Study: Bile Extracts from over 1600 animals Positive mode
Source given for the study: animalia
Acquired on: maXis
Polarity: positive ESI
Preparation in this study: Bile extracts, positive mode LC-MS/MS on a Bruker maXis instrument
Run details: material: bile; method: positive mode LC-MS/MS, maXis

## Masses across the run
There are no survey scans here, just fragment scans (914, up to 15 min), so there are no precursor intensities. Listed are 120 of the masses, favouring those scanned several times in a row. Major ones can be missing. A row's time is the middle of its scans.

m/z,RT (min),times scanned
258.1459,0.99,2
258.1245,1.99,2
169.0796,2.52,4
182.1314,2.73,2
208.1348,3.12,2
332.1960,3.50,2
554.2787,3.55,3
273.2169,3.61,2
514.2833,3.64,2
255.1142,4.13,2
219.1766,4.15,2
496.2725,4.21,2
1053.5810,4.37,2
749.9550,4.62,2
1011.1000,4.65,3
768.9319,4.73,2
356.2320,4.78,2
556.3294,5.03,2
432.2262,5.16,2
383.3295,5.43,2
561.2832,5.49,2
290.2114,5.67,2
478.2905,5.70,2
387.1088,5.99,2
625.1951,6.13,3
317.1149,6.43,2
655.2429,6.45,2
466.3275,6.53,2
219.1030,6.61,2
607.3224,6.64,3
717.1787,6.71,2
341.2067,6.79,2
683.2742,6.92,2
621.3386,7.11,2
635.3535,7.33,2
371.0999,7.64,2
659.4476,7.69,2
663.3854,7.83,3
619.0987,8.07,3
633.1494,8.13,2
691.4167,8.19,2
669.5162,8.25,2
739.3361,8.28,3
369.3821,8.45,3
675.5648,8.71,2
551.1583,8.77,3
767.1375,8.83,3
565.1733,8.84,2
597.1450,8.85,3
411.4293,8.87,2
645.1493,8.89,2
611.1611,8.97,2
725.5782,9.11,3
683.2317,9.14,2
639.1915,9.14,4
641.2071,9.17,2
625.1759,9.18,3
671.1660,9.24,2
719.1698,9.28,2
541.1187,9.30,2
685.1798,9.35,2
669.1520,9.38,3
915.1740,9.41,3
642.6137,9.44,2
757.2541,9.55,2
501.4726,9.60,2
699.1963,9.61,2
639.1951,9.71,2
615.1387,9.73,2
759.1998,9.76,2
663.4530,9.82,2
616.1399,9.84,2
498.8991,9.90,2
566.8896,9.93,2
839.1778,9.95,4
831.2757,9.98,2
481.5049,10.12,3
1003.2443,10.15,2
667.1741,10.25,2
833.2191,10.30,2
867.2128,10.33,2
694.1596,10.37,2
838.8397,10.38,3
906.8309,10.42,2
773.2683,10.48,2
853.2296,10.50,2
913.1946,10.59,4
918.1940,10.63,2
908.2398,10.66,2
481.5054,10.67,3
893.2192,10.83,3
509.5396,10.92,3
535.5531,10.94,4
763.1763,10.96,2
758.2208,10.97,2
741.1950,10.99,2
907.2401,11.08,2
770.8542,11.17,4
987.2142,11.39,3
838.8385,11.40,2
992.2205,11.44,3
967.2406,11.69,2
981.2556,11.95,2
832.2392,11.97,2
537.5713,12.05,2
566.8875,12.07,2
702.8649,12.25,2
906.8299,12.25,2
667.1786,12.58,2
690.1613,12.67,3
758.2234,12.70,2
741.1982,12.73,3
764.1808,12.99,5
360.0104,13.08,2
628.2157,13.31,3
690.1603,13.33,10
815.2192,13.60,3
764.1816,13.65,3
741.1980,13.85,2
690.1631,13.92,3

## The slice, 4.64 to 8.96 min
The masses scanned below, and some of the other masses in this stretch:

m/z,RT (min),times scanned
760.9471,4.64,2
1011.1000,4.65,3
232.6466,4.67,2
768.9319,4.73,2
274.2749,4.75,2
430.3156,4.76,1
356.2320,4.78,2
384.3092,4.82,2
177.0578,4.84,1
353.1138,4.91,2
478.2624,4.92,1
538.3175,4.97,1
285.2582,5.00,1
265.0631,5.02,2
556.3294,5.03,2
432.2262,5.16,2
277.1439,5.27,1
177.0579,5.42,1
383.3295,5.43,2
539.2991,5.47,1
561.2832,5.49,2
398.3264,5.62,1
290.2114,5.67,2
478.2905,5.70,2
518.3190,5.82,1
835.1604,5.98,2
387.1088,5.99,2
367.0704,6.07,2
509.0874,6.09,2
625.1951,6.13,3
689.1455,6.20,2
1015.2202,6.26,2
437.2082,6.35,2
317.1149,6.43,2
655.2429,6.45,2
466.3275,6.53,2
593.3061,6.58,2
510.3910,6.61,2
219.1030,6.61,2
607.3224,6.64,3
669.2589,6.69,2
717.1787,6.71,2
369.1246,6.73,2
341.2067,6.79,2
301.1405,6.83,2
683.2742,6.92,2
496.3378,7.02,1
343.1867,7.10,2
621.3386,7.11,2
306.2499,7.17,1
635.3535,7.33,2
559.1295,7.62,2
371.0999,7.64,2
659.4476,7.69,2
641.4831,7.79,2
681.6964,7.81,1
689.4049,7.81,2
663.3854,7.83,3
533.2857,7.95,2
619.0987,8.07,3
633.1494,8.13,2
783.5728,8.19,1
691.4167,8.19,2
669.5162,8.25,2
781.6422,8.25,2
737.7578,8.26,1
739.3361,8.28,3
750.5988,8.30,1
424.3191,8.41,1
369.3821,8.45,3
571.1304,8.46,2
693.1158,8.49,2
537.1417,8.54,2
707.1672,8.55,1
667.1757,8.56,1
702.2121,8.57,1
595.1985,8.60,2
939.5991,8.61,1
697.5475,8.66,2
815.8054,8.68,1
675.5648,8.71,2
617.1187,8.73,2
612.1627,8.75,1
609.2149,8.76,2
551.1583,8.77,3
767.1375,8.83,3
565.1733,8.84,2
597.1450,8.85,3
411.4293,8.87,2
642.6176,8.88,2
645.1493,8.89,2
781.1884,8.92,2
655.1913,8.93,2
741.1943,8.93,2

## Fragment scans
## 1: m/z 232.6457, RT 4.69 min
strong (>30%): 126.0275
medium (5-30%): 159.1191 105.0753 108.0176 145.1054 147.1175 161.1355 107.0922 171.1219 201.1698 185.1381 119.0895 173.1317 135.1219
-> Unassigned.

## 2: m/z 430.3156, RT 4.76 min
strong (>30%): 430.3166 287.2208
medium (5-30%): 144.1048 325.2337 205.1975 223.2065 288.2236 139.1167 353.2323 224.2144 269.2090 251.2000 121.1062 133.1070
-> The ion is C23H44NO6+. A better scan would help confirm this. Estimated probability 0.98.
Peaks:
223.2065 C15H27O+
251.2000 C16H27O2+ loss of C7H17NO4
269.2090 C16H29O3+ loss of C7H15NO3
287.2208 C16H31O4+ loss of C7H13NO2
325.2337 C19H33O4+ loss of C4H11NO2
353.2323 C20H33O5+
430.3166 C23H44NO6+ (precursor)

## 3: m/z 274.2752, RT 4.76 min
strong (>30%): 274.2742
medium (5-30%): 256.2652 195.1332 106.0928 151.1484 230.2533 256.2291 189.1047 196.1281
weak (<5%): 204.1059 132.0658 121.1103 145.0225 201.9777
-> The ion is C16H36NO2+. A better scan would help confirm this.

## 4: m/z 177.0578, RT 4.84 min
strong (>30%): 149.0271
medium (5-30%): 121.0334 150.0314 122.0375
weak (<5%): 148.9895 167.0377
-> Candidate ion formulas, none certain: C7H13O3S+, score 0.09. Losses from the precursor: C2H4 to 149.0271.

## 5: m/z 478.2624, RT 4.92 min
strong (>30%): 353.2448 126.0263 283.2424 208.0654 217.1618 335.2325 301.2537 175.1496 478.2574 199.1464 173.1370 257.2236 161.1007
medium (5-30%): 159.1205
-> Tentative composition C26H40NO5S+. Estimated probability 0.89. Likely class: Steroids and steroid derivatives.
Peaks:
159.1205 C9H19S+
161.1007 C8H17OS+
173.1370 C10H21S+
199.1464 C15H19+
208.0654 C7H14NO4S+
217.1618 C12H25OS+
257.2236 C19H29+
353.2448 C24H33O2+ loss of C2H7NO3S
478.2574 C26H40NO5S+ (precursor)

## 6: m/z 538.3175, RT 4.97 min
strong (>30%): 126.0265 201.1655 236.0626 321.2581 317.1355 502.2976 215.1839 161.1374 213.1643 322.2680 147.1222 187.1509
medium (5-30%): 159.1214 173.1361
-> The ion is C29H48NO6S+. Estimated probability 0.99. Likely class: Steroids and steroid derivatives.
Peaks:
159.1214 C9H19S+
173.1361 C10H21S+
187.1509 C11H23S+
201.1655 C12H25S+
213.1643 C16H21+
215.1839 C13H27S+
317.1355 C18H21O5+
502.2976 C29H44NO4S+ loss of 2 H2O

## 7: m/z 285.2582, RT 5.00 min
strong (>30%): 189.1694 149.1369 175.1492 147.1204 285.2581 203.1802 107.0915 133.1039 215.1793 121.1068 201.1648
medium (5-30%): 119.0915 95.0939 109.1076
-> Tentative composition C21H33+. A better scan would help confirm this. Some main peaks are unassigned, so the spectrum may be mixed.

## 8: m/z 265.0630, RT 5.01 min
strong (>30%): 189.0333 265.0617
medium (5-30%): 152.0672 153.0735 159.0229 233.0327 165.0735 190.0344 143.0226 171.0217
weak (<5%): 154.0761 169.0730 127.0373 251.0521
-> Candidate ion formulas, none certain: C12H13N2O3S+, score 0.62. If right, neutral C12H12N2O3S, [M+H]+. Under C12H13N2O3S+: fragment formulas: 189.0333 C6H9N2O3S+, 171.0217 C6H7N2O2S+, 165.0735 C10H13S+, 159.0229 C5H7N2O2S+, 153.0735 C9H13S+.

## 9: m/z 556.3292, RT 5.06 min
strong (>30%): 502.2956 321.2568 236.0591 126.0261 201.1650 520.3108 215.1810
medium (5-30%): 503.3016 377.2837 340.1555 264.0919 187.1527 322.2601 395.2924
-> The ion is C29H50NO7S+. Estimated probability 1.00. Likely class: Steroids and steroid derivatives.
Peaks:
187.1527 C11H23S+
236.0591 C8H14NO5S+
264.0919 C10H18NO5S+
340.1555 C17H26NO4S+
395.2924 C27H39O2+
502.2956 C29H44NO4S+ loss of 3 H2O
520.3108 C29H46NO5S+ loss of 2 H2O

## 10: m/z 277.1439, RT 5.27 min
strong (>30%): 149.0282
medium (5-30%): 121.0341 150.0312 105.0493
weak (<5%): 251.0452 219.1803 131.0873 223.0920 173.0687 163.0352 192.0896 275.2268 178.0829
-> Tentative composition C16H21O4+. A better scan would help confirm this. Some main peaks are unassigned, so the spectrum may be mixed.

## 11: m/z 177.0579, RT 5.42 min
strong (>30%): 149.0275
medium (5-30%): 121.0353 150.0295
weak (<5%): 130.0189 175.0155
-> Candidate ion formulas, none certain: C7H13O3S+, score 0.31. Losses from the precursor: C2H4 to 149.0275.

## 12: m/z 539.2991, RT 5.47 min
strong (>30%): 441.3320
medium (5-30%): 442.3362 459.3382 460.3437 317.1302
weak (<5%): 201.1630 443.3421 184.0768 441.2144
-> Likely formula C27H48O7S ([M+Na]+, ion C27H48NaO7S+). Estimated probability 0.95. Likely class: Steroids and steroid derivatives.
Peaks:
441.3320 C27H46NaO3+ loss of H2O4S

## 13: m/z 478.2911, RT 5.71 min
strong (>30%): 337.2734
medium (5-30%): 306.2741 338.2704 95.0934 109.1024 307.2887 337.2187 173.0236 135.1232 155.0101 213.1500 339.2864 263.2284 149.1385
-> [M+H]+ of LPE 18:2, C23H44NO7P (rule-based lipid annotation).
Peaks:
109.1024 C8H13+
155.0101 C3H8O5P+
213.1500 C12H21O3+
337.2734 C21H37O3+ loss of C2H8NO4P
338.2704 C20H36NO3+ loss of C3H9O4P
339.2864 C21H39O3+ loss of C2H6NO4P

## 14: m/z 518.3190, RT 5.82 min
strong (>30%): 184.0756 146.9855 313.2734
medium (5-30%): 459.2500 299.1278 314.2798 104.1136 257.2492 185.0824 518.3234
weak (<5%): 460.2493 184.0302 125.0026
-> The ion is C24H50NNaO7P+. Estimated probability 1.00. Likely class: Glycerophospholipids.
Peaks:
146.9855 C4H4O4P+
184.0756 C12H10NO+
257.2492 C16H33O2+
299.1278 C11H24O7P+
313.2734 C19H37O3+
459.2500 C21H41NaO7P+ loss of C3H9N
518.3234 C24H50NNaO7P+ (precursor)

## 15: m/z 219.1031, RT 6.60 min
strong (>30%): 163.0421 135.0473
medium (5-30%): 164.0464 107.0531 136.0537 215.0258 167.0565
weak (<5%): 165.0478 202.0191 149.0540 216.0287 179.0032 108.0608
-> Candidate ion formulas, none certain: C10H19O3S+, score 0.18. Losses from the precursor: C4H8 to 163.0421.

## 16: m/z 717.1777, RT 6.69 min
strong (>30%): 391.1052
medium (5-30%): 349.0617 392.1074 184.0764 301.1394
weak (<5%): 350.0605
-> Candidate ion formulas, none certain: C29H37N2O17S+, score 0.17.

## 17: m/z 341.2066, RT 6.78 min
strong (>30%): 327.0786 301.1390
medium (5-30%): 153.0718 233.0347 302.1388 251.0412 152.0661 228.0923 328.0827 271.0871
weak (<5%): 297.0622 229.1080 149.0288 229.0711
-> Tentative composition C20H30NaO3+. This ion alone may not settle the call. Some main peaks are unassigned, so the spectrum may be mixed.

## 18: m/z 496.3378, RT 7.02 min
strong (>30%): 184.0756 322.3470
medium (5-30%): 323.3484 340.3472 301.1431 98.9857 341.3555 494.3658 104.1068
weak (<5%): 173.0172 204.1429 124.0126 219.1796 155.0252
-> Tentative composition C24H51NO7P+. Estimated probability 0.78. Likely class: Glycerophospholipids.
Peaks:
104.1068 C5H14NO+
184.0756 C12H10NO+
301.1431 C11H26O7P+ loss of C13H25N
322.3470 C22H44N+ loss of C2H7O7P

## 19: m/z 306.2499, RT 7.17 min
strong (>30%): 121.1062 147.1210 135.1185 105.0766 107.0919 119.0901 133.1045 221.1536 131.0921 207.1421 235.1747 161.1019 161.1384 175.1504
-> Tentative composition C20H33O2+. What was isolated is the M+1 isotope of that ion.

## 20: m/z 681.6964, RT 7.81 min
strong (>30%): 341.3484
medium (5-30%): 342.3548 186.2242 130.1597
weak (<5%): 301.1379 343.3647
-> Tentative composition C42H89N4O2+. This ion alone may not settle the call. Some main peaks are unassigned, so the spectrum may be mixed.

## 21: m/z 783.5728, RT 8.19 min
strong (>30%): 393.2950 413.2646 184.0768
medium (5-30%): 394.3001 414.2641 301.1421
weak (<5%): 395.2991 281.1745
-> Tentative composition C44H81NO8P+. What was isolated is the M+1 isotope of that ion.

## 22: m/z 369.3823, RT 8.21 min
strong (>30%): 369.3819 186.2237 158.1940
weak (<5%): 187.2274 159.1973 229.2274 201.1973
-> The ion is C23H49N2O+. A better scan would help confirm this.

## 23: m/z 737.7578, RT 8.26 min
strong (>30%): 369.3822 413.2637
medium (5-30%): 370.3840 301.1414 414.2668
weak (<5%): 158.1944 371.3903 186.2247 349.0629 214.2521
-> Tentatively 1-decyl-3-dodecylurea, CCCCCCCCCCCCNC(=O)NCCCCCCCCCC or a related isomer (C23H48N2O, [2M+H]+). Estimated probability 0.69. Likely class: Organic carbonic acids and derivatives. This ion alone may not settle the call.
Peaks:
369.3822 C23H49N2O+

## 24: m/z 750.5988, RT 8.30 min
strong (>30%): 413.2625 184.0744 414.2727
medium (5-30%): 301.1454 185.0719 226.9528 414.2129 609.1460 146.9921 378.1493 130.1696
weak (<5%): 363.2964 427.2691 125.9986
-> Candidate ion formulas, none certain: C41H85NO8P+, score 0.35.

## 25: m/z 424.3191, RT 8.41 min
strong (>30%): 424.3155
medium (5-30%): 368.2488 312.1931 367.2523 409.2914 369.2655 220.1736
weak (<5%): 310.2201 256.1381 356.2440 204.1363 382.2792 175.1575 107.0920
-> Candidate ion formulas, none certain: C28H42NO2+, score 0.17.

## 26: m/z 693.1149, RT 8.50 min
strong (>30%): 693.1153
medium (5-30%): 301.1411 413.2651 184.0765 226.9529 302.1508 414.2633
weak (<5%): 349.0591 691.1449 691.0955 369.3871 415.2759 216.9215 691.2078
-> Reads as inorganic or metal-containing ion. A better scan would help confirm this. Estimated probability 0.78.

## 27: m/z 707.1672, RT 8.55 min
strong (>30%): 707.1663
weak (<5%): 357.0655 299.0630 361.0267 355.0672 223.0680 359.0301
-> Reads as siloxane background ion. Estimated probability 0.95.

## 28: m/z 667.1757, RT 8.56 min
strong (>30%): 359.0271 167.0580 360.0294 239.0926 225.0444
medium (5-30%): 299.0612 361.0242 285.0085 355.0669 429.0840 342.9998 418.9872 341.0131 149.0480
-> Reads as siloxane background ion. Estimated probability 0.95.

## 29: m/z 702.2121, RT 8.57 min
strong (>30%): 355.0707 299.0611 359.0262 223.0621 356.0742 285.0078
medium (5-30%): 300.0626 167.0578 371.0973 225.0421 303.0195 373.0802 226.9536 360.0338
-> Reads as siloxane background ion. Estimated probability 0.95.

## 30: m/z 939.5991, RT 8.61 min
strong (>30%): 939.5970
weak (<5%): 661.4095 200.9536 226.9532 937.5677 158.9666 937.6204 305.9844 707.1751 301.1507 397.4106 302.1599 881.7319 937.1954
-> Tentative composition C49H89NaO13P+. A better scan would help confirm this.

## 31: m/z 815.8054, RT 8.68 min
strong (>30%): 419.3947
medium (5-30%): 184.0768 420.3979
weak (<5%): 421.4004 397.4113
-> Tentative composition C50H104N4NaO2+. This ion alone may not settle the call. Estimated probability 0.76.
Peaks:
397.4113 C25H53N2O+
419.3947 C25H52N2NaO+

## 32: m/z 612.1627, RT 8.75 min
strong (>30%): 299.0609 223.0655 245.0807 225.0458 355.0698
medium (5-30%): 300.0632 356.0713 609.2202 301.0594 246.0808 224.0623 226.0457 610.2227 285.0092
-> Reads as siloxane background ion. Estimated probability 0.95.

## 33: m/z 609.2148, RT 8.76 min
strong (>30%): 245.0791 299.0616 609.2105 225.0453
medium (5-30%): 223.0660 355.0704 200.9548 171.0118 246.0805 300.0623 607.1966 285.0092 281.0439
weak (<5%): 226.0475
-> Reads as siloxane background ion. Estimated probability 0.95.

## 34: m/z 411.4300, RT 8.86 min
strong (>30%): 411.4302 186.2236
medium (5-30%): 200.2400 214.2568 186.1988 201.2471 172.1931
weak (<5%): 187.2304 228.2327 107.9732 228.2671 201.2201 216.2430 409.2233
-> Tentative composition C26H55N2O+. This ion alone may not settle the call.

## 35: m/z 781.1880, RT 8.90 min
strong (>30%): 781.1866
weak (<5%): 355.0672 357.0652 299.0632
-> Reads as siloxane background ion. Estimated probability 0.95.

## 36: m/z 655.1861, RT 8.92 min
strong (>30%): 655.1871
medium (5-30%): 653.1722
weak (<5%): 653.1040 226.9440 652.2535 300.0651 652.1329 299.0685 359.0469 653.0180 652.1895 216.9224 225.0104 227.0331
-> Tentative composition C29H35O17+.

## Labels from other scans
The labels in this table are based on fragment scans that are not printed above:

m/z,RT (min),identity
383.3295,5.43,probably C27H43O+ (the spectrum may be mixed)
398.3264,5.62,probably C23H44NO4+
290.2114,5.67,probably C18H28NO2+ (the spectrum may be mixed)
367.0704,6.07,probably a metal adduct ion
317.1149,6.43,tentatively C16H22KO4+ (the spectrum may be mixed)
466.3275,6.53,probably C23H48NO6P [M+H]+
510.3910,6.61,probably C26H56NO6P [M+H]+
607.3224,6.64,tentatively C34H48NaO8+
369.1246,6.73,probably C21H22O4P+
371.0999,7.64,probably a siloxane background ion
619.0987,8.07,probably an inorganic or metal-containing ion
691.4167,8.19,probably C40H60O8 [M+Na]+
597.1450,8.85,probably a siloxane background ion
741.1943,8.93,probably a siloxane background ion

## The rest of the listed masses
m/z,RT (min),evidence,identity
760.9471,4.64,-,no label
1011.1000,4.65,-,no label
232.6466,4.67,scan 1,no label
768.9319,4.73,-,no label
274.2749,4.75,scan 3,probably C16H36NO2+
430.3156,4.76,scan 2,probably C23H44NO6+
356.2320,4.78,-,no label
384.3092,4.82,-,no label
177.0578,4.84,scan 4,no label
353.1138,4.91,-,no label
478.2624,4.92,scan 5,tentatively C26H40NO5S+
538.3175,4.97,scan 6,C29H48NO6S+
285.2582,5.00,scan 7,tentatively C21H33+ (the spectrum may be mixed)
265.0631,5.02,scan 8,no label
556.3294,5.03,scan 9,C29H50NO7S+
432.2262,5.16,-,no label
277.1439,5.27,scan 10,tentatively C16H21O4+ (the spectrum may be mixed)
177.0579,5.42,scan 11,no label
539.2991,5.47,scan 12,probably C27H48O7S [M+Na]+
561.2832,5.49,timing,probably [M+2Na-H]+ of the molecule that gives 539.2991 (C27H48O7S)
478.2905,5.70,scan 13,"LPE 18:2, C23H44NO7P [M+H]+"
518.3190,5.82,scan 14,C24H50NNaO7P+
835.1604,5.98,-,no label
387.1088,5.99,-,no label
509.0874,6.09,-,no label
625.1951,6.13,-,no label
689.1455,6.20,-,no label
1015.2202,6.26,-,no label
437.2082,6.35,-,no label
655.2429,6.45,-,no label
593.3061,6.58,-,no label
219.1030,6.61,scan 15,no label
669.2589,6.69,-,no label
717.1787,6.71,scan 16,no label
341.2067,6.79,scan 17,tentatively C20H30NaO3+ (the spectrum may be mixed)
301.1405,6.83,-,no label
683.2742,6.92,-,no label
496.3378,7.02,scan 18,tentatively C24H51NO7P+
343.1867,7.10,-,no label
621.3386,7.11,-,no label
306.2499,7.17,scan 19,perhaps an isotope peak of C20H33O2+
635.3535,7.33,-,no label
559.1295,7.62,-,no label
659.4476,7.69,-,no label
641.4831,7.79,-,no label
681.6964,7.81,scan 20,tentatively C42H89N4O2+ (the spectrum may be mixed)
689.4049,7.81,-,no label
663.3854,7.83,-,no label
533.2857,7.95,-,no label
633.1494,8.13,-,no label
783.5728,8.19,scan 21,perhaps an isotope peak of C44H81NO8P+
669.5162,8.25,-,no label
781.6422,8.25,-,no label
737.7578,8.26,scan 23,"tentatively 1-decyl-3-dodecylurea or an isomer, C23H48N2O [2M+H]+, usually a lab contaminant"
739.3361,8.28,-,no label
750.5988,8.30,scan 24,no label
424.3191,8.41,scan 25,no label
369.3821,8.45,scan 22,probably C23H49N2O+
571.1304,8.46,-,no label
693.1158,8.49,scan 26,probably an inorganic or metal-containing ion
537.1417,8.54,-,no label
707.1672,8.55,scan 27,probably a siloxane background ion
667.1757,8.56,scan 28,probably a siloxane background ion
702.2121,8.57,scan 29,probably a siloxane background ion
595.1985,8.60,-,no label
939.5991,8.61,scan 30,tentatively C49H89NaO13P+
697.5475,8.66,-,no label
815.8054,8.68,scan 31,tentatively C50H104N4NaO2+
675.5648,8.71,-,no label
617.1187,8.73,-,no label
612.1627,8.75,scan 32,probably a siloxane background ion
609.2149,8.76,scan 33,probably a siloxane background ion
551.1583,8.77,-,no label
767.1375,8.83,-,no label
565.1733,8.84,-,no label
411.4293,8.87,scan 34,tentatively C26H55N2O+
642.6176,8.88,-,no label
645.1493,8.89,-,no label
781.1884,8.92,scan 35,probably a siloxane background ion
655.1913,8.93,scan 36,tentatively C29H35O17+

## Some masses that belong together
- At 5.47 min, 2 masses probably come from one molecule, C27H48O7S: 539.2991 [M+Na]+ and 561.2832 [M+2Na-H]+.